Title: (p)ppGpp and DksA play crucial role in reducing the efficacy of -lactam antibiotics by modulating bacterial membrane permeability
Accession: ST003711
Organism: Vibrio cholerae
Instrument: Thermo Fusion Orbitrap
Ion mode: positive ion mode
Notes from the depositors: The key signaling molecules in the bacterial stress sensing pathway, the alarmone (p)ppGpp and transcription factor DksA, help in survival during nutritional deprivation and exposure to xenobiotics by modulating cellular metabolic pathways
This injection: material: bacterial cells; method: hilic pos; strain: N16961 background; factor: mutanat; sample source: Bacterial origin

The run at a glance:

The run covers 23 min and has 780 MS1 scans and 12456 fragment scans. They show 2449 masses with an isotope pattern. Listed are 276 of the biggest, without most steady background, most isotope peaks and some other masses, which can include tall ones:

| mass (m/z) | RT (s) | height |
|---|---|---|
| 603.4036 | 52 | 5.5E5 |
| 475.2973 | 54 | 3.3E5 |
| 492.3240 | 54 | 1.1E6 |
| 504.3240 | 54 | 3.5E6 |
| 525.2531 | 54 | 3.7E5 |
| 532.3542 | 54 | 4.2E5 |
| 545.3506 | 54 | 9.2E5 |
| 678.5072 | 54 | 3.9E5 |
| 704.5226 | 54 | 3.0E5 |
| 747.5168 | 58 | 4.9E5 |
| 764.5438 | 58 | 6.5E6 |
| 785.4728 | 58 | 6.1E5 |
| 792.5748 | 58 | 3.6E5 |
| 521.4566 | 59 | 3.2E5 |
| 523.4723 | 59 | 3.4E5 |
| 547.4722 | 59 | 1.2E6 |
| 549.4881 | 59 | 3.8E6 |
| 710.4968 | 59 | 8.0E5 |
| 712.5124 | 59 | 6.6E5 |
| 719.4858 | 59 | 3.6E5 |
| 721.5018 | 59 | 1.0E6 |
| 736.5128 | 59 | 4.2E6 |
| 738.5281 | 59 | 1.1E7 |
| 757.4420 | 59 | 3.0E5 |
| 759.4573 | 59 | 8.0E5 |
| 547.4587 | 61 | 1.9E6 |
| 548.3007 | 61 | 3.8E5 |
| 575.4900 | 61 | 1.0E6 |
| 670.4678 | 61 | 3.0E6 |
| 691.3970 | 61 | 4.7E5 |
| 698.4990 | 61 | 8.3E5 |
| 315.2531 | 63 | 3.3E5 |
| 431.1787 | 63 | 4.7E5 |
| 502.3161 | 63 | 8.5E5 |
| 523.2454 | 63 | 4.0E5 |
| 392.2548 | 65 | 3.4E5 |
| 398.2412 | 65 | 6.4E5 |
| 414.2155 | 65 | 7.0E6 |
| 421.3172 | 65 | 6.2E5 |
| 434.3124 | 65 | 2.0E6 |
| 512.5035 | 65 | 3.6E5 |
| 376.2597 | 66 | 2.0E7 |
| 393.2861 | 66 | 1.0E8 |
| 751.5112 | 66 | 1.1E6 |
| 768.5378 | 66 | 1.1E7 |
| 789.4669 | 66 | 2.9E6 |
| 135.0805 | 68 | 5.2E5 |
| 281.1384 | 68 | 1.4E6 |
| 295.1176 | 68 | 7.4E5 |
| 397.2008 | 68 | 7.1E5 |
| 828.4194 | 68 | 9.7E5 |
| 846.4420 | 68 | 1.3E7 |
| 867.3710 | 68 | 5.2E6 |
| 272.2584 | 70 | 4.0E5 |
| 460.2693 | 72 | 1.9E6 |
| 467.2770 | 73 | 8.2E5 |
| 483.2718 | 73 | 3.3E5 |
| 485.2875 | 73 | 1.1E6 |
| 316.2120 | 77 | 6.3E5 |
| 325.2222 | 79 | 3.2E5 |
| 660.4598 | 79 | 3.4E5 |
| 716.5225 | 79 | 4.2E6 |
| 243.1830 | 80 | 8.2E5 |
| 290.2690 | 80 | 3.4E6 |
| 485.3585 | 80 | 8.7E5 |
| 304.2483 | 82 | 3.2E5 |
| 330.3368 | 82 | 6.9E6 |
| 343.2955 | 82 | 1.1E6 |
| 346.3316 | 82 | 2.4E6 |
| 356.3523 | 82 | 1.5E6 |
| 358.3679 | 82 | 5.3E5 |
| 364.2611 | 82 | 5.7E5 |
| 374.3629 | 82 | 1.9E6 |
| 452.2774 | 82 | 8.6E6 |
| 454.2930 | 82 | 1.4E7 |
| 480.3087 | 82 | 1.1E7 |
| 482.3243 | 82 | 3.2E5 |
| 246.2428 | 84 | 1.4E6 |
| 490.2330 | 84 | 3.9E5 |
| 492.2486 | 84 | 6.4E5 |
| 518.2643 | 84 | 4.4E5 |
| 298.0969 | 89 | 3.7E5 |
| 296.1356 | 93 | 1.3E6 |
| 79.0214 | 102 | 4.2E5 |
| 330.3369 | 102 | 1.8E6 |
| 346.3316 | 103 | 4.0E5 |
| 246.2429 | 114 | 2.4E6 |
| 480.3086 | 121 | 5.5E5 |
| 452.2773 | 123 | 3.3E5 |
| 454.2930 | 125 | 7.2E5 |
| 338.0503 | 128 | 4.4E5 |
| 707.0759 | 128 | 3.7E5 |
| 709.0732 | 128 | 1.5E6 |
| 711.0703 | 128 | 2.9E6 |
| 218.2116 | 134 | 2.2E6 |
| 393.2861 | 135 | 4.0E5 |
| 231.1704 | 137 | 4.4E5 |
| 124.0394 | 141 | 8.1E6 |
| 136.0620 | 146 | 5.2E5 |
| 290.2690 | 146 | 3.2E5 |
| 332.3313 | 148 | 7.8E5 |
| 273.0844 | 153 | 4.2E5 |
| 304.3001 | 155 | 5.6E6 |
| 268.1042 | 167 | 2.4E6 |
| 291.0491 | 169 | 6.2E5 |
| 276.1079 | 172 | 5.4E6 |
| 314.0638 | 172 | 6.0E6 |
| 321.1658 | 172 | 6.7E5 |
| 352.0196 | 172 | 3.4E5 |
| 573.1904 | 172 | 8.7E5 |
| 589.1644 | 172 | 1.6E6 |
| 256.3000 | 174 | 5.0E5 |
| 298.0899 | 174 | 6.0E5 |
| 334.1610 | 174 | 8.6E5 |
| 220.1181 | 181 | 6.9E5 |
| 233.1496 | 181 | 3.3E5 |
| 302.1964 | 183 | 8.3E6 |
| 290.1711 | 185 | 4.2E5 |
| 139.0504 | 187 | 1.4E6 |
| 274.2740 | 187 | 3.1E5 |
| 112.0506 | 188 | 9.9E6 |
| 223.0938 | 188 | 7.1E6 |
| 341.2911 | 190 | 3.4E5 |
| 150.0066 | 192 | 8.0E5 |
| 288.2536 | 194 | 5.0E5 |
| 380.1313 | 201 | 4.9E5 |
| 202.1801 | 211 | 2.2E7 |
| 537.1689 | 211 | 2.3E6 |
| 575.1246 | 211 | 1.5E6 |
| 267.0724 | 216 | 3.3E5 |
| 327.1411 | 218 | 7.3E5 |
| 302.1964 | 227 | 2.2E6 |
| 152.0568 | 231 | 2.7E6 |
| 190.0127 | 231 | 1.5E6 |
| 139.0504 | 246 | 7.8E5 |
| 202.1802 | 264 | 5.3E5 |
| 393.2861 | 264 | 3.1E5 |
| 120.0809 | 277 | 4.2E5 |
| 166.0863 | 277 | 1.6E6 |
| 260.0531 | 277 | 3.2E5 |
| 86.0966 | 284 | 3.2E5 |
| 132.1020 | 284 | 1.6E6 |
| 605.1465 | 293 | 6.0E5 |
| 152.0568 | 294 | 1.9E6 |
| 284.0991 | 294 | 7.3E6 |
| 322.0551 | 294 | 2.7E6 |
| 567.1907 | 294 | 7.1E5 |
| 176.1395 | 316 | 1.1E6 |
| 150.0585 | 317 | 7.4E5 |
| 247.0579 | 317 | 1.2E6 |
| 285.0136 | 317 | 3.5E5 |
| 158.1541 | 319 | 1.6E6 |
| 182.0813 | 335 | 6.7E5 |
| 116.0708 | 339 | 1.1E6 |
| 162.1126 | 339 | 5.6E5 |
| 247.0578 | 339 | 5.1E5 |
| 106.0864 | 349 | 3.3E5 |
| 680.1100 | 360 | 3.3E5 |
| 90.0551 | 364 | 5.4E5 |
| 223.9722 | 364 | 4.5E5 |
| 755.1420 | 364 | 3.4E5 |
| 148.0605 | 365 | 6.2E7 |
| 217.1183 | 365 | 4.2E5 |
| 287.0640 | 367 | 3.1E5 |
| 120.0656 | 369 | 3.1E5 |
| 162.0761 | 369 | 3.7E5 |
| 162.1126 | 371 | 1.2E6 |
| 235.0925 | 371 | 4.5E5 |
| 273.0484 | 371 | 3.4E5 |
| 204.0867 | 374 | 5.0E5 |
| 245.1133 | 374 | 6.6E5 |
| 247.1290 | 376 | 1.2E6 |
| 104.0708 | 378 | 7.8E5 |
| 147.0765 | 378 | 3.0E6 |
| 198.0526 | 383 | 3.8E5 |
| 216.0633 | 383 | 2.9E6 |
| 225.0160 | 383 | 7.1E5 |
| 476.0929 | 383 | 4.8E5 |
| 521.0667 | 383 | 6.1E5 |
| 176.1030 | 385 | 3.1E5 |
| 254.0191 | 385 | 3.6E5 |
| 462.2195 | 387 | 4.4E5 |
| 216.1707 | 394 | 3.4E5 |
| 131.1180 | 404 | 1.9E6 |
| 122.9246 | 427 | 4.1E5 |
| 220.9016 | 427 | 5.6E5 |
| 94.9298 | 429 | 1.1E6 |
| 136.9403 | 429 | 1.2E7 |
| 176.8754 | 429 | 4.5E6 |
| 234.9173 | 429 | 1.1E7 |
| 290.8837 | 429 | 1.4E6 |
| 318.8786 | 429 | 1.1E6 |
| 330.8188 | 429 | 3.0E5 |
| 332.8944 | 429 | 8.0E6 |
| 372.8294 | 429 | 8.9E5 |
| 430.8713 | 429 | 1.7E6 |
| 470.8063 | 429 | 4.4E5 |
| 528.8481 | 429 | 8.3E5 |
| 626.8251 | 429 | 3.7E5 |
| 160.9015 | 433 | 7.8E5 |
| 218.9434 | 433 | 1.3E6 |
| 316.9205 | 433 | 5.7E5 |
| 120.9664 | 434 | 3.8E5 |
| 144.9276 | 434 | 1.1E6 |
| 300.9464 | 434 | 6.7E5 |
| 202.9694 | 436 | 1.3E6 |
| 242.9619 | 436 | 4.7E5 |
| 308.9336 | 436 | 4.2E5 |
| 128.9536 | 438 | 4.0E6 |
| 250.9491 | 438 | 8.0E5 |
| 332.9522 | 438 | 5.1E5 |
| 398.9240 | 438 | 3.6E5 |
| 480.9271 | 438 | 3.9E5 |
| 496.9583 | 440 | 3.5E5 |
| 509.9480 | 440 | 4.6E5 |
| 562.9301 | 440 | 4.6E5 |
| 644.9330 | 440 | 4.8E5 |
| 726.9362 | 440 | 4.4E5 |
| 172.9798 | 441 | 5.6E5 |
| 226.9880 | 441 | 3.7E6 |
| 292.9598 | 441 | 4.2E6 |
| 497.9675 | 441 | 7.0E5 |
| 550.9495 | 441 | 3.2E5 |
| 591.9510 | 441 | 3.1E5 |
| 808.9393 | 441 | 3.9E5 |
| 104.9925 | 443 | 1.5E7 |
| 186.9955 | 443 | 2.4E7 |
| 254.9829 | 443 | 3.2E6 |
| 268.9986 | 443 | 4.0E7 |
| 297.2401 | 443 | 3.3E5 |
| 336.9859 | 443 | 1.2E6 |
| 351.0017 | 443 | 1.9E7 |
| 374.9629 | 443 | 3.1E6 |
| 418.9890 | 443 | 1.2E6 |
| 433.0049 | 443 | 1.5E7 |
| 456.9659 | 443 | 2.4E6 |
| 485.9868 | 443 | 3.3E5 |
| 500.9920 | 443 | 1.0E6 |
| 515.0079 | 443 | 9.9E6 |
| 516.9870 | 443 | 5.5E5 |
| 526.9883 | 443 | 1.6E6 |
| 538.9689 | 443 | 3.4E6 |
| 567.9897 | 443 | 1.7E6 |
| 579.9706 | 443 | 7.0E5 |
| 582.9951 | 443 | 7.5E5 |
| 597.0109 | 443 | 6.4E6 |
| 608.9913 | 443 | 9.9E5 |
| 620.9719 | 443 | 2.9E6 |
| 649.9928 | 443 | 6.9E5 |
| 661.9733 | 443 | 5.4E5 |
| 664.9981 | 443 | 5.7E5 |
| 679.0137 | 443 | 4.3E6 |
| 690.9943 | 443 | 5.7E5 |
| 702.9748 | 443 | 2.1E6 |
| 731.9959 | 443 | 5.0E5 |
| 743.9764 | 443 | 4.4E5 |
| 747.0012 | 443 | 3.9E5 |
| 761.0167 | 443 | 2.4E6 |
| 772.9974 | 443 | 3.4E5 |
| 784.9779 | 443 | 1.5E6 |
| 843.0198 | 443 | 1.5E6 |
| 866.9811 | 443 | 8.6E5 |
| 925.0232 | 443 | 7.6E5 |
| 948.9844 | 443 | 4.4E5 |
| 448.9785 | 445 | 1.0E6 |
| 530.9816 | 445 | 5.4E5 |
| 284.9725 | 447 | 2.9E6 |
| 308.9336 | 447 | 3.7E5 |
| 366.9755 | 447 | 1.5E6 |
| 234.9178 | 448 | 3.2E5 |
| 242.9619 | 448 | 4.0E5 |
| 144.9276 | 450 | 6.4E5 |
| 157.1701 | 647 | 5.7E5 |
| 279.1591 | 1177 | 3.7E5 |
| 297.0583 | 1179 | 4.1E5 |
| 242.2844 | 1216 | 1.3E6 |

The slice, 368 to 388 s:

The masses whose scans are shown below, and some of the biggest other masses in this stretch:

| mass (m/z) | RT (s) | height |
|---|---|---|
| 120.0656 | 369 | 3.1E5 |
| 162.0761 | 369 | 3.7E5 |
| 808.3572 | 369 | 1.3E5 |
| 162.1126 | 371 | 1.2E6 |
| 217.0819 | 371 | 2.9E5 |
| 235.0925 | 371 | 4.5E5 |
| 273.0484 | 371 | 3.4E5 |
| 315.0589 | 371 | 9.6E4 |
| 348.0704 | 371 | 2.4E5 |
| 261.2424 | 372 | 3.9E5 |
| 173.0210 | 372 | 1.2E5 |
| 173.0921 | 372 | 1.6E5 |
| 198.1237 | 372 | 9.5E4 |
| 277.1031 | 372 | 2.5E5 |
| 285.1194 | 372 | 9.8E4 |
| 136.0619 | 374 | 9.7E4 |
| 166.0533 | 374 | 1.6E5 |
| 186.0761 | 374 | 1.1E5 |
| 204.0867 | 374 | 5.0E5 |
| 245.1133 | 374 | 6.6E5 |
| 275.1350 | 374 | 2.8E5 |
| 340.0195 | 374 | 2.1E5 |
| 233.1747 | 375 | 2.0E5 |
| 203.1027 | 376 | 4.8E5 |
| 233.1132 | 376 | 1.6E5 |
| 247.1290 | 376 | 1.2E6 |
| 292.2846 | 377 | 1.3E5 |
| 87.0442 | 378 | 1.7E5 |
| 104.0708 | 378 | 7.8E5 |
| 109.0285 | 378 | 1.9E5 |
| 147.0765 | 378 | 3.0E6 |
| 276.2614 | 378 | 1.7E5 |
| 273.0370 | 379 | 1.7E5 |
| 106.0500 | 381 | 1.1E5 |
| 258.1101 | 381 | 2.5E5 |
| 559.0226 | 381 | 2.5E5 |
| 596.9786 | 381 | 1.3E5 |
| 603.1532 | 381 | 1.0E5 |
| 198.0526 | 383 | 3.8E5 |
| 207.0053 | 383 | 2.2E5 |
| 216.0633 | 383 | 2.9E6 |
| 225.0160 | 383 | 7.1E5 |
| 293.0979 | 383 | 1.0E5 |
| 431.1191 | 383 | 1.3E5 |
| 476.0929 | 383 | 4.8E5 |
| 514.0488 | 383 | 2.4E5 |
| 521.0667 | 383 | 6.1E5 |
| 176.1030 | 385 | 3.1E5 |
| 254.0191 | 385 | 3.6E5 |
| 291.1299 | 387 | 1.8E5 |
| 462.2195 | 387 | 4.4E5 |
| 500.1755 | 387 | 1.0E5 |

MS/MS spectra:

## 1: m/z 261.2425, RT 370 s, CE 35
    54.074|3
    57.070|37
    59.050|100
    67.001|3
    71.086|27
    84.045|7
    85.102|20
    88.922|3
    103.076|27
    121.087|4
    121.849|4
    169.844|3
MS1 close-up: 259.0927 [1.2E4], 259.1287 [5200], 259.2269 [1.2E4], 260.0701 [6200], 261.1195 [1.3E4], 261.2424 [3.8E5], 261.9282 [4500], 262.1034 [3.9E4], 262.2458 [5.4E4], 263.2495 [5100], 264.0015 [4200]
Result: C15H33O3+; most likely C15H32O3 as [M+H]+. No structure assigned. (p = 0.96). Likely class: Organooxygen compounds.
Ranked candidates for C15H32O3 [M+H]+:
1-[2-(2-methoxyethoxy)ethoxy]decane, CCCCCCCCCCOCCOCCOC (0.45)
something else (0.55)
Peak assignments:
57.070 C4H9+
59.050 C3H7O+
71.086 C5H11+
85.102 C6H13+
103.076 C5H11O2+
121.087 C5H13O3+

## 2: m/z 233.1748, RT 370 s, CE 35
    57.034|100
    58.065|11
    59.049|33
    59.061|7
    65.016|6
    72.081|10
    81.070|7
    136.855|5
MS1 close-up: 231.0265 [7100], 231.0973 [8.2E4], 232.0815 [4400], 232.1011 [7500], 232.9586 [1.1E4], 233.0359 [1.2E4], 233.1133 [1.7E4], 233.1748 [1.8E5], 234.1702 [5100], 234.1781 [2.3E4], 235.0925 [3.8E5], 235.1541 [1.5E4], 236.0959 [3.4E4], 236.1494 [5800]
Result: The ion is C12H25O4+. (p = 0.98).
Ranked candidates:
C=CCOCC(C)OCC(C)OCC(C)O as [M+H]+ (0.05)
Tetrapropylene glycol, CC(O)COC(C)COC(C)COC(C)CO as [M+H-H2O]+ (0.05)
something else (0.90)
Peak assignments:
57.034 C3H5O+
59.049 C3H7O+
81.070 C6H9+

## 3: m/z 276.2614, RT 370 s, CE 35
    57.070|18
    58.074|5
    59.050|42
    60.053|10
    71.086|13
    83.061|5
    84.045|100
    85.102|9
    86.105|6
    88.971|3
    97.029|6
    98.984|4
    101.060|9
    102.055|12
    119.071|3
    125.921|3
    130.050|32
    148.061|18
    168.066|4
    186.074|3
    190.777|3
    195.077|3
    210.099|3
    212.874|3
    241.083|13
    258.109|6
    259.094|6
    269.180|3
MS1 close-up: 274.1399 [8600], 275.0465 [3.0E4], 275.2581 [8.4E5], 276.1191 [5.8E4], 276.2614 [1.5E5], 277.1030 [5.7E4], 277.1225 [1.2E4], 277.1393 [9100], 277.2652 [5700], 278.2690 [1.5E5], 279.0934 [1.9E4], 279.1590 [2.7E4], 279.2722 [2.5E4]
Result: The ion is C16H35O3+. The selected precursor is its M+1 isotope peak.

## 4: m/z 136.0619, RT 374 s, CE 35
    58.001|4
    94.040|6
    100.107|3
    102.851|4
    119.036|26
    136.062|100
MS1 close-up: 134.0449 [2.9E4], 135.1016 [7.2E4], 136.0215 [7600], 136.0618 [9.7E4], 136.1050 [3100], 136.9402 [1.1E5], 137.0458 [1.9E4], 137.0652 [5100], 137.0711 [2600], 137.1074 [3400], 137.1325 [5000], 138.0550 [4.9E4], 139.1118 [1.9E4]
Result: The ion is C5H6N5+. (p = 1.00). Likely class: Imidazopyrimidines. Possibly formed in the source.
Peak assignments:
94.040 C4H4N3+
119.036 C5H3N4+
136.062 precursor

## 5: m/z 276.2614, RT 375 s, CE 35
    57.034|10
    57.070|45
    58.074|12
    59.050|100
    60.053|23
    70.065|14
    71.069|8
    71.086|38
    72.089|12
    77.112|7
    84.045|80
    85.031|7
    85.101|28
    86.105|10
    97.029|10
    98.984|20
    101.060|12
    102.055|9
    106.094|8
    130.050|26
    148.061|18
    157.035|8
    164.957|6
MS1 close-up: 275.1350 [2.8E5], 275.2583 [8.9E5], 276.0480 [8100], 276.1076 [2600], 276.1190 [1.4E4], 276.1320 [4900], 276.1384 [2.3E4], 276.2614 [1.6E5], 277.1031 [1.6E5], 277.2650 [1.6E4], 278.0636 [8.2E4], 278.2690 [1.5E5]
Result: No confident formula. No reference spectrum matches.

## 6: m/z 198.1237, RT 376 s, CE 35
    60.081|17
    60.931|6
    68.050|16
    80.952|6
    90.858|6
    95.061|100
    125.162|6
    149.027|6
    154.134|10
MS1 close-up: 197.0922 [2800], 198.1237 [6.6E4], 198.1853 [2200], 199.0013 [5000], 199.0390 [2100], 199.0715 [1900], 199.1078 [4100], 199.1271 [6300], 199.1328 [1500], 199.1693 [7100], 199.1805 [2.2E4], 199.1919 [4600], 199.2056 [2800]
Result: Tentatively Hercynine, C[N+](C)(C)C(Cc1cnc[nH]1)C(=O)[O-] (C9H15N3O2, [M+H]+). (p = 0.69). Likely class: Carboxylic acids and derivatives.
Ranked candidates for C9H15N3O2 [M+H]+:
Hercynine, C[N+](C)(C)C(Cc1cnc[nH]1)C(=O)[O-] (0.69)
something else (0.31)
Peak assignments:
60.081 C3H10N+
68.050 C4H6N+
95.061 C5H7N2+
154.134 C8H16N3+

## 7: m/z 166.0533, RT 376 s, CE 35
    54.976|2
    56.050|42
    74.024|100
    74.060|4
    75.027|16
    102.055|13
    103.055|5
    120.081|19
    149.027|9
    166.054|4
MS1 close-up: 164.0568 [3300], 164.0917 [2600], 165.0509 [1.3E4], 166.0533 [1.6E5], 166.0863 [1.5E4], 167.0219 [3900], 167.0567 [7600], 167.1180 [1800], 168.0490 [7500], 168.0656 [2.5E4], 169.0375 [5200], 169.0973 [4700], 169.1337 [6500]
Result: Methionine sulfoxide, C5H11NO3S, [M+H]+, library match (level 2). SMILES CS(=O)CCC(N)C(=O)O. Belongs to Organic acids and derivatives / Carboxylic acids and derivatives.
Peak assignments:
56.050 C3H6N+
74.024 C2H4NO2+
74.060 C3H8NO+
102.055 C4H8NO2+
149.027 C5H9O3S+
166.054 precursor

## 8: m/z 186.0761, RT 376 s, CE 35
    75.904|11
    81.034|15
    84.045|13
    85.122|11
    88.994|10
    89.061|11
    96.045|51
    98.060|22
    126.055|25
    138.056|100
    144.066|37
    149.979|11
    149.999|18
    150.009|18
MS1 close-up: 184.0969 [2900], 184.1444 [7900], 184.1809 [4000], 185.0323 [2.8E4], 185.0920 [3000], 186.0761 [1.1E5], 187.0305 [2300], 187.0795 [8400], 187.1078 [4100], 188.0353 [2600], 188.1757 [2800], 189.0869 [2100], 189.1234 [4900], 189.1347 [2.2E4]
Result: The ion is C8H12NO4+. (p = 1.00).
Peak assignments:
81.034 C5H5O+
84.045 C4H6NO+
96.045 C5H6NO+
98.060 C5H8NO+
126.055 C6H8NO2+
138.056 C7H8NO2+
144.066 C6H10NO3+

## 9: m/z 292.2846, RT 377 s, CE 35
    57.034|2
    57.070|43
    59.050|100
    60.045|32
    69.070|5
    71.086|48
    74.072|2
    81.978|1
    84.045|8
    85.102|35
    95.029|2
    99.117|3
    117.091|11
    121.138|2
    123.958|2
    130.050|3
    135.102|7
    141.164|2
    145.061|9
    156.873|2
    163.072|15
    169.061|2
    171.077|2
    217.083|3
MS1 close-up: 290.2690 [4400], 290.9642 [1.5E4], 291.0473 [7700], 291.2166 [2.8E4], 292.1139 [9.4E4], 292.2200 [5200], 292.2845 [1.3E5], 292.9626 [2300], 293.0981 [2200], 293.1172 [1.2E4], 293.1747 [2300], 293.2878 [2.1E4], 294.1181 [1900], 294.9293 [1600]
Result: The ion is C16H38NO3+. (p = 0.94).
Peak assignments:
57.070 C4H9+
59.050 C3H7O+
69.070 C5H9+
71.086 C5H11+
85.102 C6H13+
117.091 C6H13O2+
135.102 C6H15O3+

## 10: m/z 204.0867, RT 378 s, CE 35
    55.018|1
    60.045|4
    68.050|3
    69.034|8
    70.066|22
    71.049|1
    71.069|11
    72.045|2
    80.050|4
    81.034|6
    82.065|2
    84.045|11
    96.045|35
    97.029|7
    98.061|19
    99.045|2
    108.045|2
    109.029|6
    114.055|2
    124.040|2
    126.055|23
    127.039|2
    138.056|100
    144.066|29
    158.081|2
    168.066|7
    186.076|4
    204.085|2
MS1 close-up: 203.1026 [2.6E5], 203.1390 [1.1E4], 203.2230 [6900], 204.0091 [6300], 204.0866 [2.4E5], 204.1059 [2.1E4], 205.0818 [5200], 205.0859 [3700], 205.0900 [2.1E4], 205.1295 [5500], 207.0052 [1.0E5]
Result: Likely N-acetylglucosamine, CC(=O)NC1C(O)OC(CO)C(O)C1O or a close isomer (C8H15NO6, [M+H-H2O]+). (p = 0.74). Likely class: Organooxygen compounds.
Ranked candidates:
N-acetylglucosamine, CC(=O)NC1C(O)OC(CO)C(O)C1O as [M+H-H2O]+ (0.23)
N-Acetyl-D-Mannosamine, CC(=O)NC(C=O)C(O)C(O)C(O)CO as [M+H-H2O]+ (0.12)
CC(=O)NC1C2OCC(O2)C(O)C1O as [M+H]+ (0.10)
CC(=O)NC1C(O)C(O)OC(CO)C1O as [M+H-H2O]+ (0.04)
something else (0.51)
Peak assignments:
60.045 C2H6NO+
69.034 C4H5O+
70.066 C4H8N+
81.034 C5H5O+
84.045 C4H6NO+
96.045 C5H6NO+
97.029 C5H5O2+
98.061 C5H8NO+
109.029 C6H5O2+
126.055 C6H8NO2+
138.056 C7H8NO2+
144.066 C6H10NO3+
168.066 C8H10NO3+
186.076 C8H12NO4+
204.085 precursor

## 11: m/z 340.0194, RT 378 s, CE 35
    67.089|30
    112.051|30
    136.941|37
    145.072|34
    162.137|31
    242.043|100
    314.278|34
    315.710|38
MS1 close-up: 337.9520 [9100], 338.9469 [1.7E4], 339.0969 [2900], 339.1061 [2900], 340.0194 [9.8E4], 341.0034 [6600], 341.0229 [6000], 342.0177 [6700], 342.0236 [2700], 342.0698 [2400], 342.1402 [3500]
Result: Tentative composition C8H16KNO9P+. This ion alone may not settle the call. Much of the strong signal is not assigned to this ion.

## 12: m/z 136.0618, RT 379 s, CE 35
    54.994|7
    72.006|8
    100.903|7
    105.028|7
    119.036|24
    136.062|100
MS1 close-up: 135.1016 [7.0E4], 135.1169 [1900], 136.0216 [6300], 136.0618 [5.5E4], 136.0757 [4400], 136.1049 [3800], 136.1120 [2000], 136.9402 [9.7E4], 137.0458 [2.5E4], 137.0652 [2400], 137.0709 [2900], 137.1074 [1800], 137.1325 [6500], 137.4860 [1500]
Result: The ion is C5H6N5+. Possibly formed in the source.

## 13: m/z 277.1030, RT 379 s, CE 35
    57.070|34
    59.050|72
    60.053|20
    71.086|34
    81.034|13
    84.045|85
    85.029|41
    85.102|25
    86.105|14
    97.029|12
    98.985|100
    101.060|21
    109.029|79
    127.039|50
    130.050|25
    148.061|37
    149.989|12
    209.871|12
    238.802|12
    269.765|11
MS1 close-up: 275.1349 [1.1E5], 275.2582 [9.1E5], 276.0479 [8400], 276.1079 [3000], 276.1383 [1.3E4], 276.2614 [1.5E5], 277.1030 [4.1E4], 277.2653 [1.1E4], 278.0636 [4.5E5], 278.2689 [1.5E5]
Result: C10H17N2O7+; most likely C10H16N2O7 as [M+H]+. No structure assigned. (p = 0.97). Likely class: Carboxylic acids and derivatives.
Ranked candidates for C10H16N2O7 [M+H]+:
.gamma.-Glutamyl-L-glutamic Acid, NC(CCC(=O)NC(CCC(=O)O)C(=O)O)C(=O)O (0.22)
Glu-glu, NC(CCC(=O)O)C(=O)NC(CCC(=O)O)C(=O)O (0.08)
something else (0.70)
Peak assignments:
57.070 C4H9+
59.050 C3H7O+
71.086 C5H11+
81.034 C5H5O+
84.045 C4H6NO+
85.029 C4H5O2+
85.102 C6H13+
97.029 C5H5O2+
101.060 C5H9O2+
109.029 C6H5O2+
127.039 C6H7O3+
130.050 C5H8NO3+
148.061 C5H10NO4+

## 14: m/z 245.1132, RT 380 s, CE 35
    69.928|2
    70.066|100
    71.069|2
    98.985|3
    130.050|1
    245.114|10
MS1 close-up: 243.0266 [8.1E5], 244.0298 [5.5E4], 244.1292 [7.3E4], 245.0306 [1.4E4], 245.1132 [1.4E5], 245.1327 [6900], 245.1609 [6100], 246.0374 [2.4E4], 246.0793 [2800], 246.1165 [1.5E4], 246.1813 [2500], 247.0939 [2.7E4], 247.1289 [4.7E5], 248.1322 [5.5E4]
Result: Tentative composition C10H17N2O5+. (p = 0.51). Likely class: Carboxylic acids and derivatives.
Ranked candidates for C10H16N2O5 [M+H]+:
Prolylglutamic acid, O=C(O)CCC(NC(=O)C1CCCN1)C(=O)O (0.11)
something else (0.89)
Peak assignments:
70.066 C4H8N+
245.114 precursor

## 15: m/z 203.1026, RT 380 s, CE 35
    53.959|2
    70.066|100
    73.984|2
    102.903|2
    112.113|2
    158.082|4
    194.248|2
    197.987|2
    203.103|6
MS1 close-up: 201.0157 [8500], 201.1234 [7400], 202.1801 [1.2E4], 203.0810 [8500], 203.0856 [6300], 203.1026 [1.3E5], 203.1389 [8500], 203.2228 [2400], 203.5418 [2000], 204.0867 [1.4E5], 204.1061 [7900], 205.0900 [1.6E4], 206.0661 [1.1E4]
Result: Tentative composition C8H15N2O4+. (p = 0.82).
Peak assignments:
70.066 C4H8N+
158.082 C7H12NO3+
203.103 precursor

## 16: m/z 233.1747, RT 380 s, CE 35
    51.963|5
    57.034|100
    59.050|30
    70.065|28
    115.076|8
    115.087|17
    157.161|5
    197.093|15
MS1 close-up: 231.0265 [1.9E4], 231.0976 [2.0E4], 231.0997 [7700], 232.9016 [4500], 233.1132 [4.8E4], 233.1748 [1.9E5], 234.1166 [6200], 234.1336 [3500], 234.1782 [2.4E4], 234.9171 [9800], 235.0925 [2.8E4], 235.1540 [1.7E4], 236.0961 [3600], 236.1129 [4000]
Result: No confident formula. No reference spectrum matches.

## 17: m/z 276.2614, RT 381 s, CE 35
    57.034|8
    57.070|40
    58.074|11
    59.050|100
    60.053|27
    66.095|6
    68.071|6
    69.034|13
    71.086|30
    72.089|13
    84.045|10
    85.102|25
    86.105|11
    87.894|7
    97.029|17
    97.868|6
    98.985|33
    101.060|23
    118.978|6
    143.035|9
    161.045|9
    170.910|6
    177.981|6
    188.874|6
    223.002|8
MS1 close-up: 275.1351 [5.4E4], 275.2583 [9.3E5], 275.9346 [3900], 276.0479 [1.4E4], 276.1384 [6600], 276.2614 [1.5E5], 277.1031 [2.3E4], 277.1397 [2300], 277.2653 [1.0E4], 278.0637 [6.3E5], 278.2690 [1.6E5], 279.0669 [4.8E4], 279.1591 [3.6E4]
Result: C16H35O3+; most likely C16H34O3 as [M+H]+. No structure assigned. The selected precursor is its M+1 isotope peak. (p = 0.91)

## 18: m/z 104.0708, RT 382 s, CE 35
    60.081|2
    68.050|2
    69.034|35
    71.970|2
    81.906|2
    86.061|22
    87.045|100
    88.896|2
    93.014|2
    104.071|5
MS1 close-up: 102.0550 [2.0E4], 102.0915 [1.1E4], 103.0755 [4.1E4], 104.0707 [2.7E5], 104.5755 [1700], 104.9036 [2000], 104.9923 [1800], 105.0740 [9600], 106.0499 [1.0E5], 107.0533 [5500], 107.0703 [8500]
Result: The ion is C4H10NO2+. (p = 1.00).
Peak assignments:
69.034 C4H5O+
86.061 C4H8NO+
87.045 C4H7O2+
104.071 precursor

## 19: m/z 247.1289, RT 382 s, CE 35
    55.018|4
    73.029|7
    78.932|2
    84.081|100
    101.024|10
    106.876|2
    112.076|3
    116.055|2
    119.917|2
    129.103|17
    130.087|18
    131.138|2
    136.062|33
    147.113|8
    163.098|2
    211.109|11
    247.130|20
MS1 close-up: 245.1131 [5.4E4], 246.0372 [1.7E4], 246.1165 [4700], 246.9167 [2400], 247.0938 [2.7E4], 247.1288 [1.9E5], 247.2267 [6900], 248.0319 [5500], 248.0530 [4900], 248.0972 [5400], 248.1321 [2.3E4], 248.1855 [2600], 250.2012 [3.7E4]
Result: Tentatively 6-amino-2-(3-carboxypropanoylamino)hexanoic acid, NCCCCC(NC(=O)CCC(=O)O)C(=O)O (C10H18N2O5, [M+H]+). (p = 0.69). Likely class: Carboxylic acids and derivatives.
Ranked candidates for C10H18N2O5 [M+H]+:
6-amino-2-(3-carboxypropanoylamino)hexanoic acid, NCCCCC(NC(=O)CCC(=O)O)C(=O)O (0.69)
something else (0.31)
Peak assignments:
73.029 C3H5O2+
84.081 C5H10N+
101.024 C4H5O3+
129.103 C6H13N2O+
130.087 C6H12NO2+
147.113 C6H15N2O2+
211.109 C10H15N2O3+
247.130 precursor

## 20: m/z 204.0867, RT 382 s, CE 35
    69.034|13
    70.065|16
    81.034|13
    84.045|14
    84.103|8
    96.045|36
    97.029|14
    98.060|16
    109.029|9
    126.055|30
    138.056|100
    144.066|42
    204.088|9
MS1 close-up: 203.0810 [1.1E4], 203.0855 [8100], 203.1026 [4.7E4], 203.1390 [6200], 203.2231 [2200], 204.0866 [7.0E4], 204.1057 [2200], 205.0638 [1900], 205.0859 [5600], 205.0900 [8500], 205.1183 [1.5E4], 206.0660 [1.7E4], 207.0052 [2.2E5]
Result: C8H15NO6, seen as [M+H-H2O]+. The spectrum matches N-acetylglucosamine, CC(O)=NC1C(O)OC(CO)C(O)C1O (MSI level 2). Alternative with the same formula: N-Acetyl-D-Mannosamine (CC(=O)NC(C=O)C(O)C(O)C(O)CO). (Organic oxygen compounds / Organooxygen compounds).
Peak assignments:
69.034 C4H5O+
70.065 C4H8N+
81.034 C5H5O+
84.045 C4H6NO+
96.045 C5H6NO+
97.029 C5H5O2+
98.060 C5H8NO+
109.029 C6H5O2+
126.055 C6H8NO2+
138.056 C7H8NO2+
144.066 C6H10NO3+
204.088 precursor

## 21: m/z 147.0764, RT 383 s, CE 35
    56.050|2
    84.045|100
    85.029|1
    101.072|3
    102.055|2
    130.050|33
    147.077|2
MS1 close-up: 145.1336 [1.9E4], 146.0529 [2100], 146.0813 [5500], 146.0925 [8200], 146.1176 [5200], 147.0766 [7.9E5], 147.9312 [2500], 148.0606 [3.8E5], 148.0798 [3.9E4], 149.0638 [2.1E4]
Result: Putatively Glutamine (C5H10N2O3, [M+H]+): N=C(O)CCC(N)C(=O)O. Belongs to Organic acids and derivatives > Carboxylic acids and derivatives.
Peak assignments:
56.050 C3H6N+
84.045 C4H6NO+
85.029 C4H5O2+
101.072 C4H9N2O+
102.055 C4H8NO2+
130.050 C5H8NO3+
147.077 precursor

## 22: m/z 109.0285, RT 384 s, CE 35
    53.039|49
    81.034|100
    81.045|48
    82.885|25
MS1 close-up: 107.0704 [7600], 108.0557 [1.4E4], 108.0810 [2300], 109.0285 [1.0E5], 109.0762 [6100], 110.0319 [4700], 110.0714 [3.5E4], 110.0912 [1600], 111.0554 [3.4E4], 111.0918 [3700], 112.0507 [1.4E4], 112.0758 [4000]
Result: The ion is C6H5O2+. (p = 1.00).
Peak assignments:
53.039 C4H5+
81.034 C5H5O+

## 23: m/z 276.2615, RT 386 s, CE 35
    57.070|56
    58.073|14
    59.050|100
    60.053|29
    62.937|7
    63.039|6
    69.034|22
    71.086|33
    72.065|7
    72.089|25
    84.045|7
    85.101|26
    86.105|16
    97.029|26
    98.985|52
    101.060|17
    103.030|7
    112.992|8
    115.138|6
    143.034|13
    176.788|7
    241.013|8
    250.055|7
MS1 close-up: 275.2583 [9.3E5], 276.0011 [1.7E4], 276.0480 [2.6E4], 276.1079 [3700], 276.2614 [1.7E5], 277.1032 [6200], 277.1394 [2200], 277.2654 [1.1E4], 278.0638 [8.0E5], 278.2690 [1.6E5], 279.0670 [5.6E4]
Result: C16H35O3+; most likely C16H34O3 as [M+H]+. No structure assigned. The selected precursor is its M+1 isotope peak. (p = 0.91)

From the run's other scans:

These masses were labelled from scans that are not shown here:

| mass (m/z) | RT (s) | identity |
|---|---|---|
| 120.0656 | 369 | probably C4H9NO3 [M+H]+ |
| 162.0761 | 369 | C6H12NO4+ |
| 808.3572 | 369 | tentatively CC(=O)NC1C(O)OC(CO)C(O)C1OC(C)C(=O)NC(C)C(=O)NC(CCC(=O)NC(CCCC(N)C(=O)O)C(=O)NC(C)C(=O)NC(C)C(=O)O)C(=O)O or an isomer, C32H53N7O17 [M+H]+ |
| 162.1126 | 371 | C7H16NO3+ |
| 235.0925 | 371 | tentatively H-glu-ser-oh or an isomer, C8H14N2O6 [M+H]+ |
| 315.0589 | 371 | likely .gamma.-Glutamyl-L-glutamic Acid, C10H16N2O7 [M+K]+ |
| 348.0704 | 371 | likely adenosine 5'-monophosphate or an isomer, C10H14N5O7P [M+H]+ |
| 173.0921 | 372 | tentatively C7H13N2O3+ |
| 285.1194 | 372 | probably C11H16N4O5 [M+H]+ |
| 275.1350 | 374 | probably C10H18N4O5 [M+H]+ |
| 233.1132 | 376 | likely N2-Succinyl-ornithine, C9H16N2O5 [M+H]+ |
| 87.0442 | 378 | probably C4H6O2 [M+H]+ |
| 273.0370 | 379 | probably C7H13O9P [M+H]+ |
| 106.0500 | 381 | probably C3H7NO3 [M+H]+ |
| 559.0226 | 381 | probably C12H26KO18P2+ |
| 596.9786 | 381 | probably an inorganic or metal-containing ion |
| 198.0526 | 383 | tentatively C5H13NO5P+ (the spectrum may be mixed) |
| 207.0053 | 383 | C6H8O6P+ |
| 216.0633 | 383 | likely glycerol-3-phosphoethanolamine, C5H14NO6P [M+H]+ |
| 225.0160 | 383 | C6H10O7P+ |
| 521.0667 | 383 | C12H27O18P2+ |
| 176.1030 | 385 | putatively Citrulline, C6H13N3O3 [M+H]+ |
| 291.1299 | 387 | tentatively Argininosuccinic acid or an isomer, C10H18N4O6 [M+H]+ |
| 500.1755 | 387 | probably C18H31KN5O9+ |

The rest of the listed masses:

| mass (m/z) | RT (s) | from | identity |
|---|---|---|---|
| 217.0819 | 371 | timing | probably [M+H-H2O]+ of the molecule that gives 235.0925 (tentatively H-glu-ser-oh or an isomer) |
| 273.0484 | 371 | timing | probably [M+K]+ of the molecule that gives 235.0925 (tentatively H-glu-ser-oh or an isomer) |
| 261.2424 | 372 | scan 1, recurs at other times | probably C15H32O3 [M+H]+ (perhaps background, or a peak's tail) |
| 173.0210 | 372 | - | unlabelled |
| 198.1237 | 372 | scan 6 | tentatively Hercynine, C9H15N3O2 [M+H]+ |
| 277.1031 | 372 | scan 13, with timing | probably [M+H]+ of the molecule that gives 315.0589 (likely .gamma.-Glutamyl-L-glutamic Acid) |
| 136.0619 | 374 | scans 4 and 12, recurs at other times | C5H6N5+ (perhaps background, or a peak's tail) |
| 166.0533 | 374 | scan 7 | putatively Methionine sulfoxide, C5H11NO3S [M+H]+ |
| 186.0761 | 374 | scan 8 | C8H12NO4+ |
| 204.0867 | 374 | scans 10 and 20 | likely N-acetylglucosamine or an isomer, C8H15NO6 [M+H-H2O]+ |
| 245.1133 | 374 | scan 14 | tentatively C10H17N2O5+ |
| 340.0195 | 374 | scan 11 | tentatively C8H16KNO9P+ (the spectrum may be mixed) |
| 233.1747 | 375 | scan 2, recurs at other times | C12H25O4+ (perhaps background, or a peak's tail) |
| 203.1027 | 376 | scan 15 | tentatively C8H15N2O4+ |
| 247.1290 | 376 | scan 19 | tentatively 6-amino-2-(3-carboxypropanoylamino)hexanoic acid, C10H18N2O5 [M+H]+ |
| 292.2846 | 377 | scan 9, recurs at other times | C16H38NO3+ (perhaps background, or a peak's tail) |
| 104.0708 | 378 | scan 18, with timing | probably [M+NH4]+ of the molecule that gives 87.0442 (C4H6O2) |
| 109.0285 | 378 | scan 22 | C6H5O2+ |
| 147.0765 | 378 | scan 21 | putatively Glutamine, C5H10N2O3 [M+H]+ |
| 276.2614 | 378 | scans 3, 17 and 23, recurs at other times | perhaps an isotope peak of C16H35O3+ (perhaps background, or a peak's tail) |
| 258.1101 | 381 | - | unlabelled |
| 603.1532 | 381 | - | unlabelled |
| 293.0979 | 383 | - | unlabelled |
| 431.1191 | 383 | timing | probably [2M+H]+ of the molecule that gives 216.0633 (likely glycerol-3-phosphoethanolamine) |
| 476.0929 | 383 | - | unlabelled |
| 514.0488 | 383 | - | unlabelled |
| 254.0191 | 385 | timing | probably [M+K]+ of the molecule that gives 216.0633 (likely glycerol-3-phosphoethanolamine) |
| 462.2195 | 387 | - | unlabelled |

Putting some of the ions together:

- At 371 s, 2 masses probably come from one molecule, likely .gamma.-Glutamyl-L-glutamic Acid (C10H16N2O7): 315.0589 [M+K]+ and 277.1031 [M+H]+.
- At 371 s, 3 masses probably come from one molecule, tentatively H-glu-ser-oh or an isomer (C8H14N2O6): 235.0925 [M+H]+, 273.0484 [M+K]+ and 217.0819 [M+H-H2O]+.
- At 378 s, 2 masses probably come from one molecule, C4H6O2: 87.0442 [M+H]+ and 104.0708 [M+NH4]+.
- At 383 s, 3 masses probably come from one molecule, likely glycerol-3-phosphoethanolamine (C5H14NO6P): 216.0633 [M+H]+, 254.0191 [M+K]+ and 431.1191 [2M+H]+.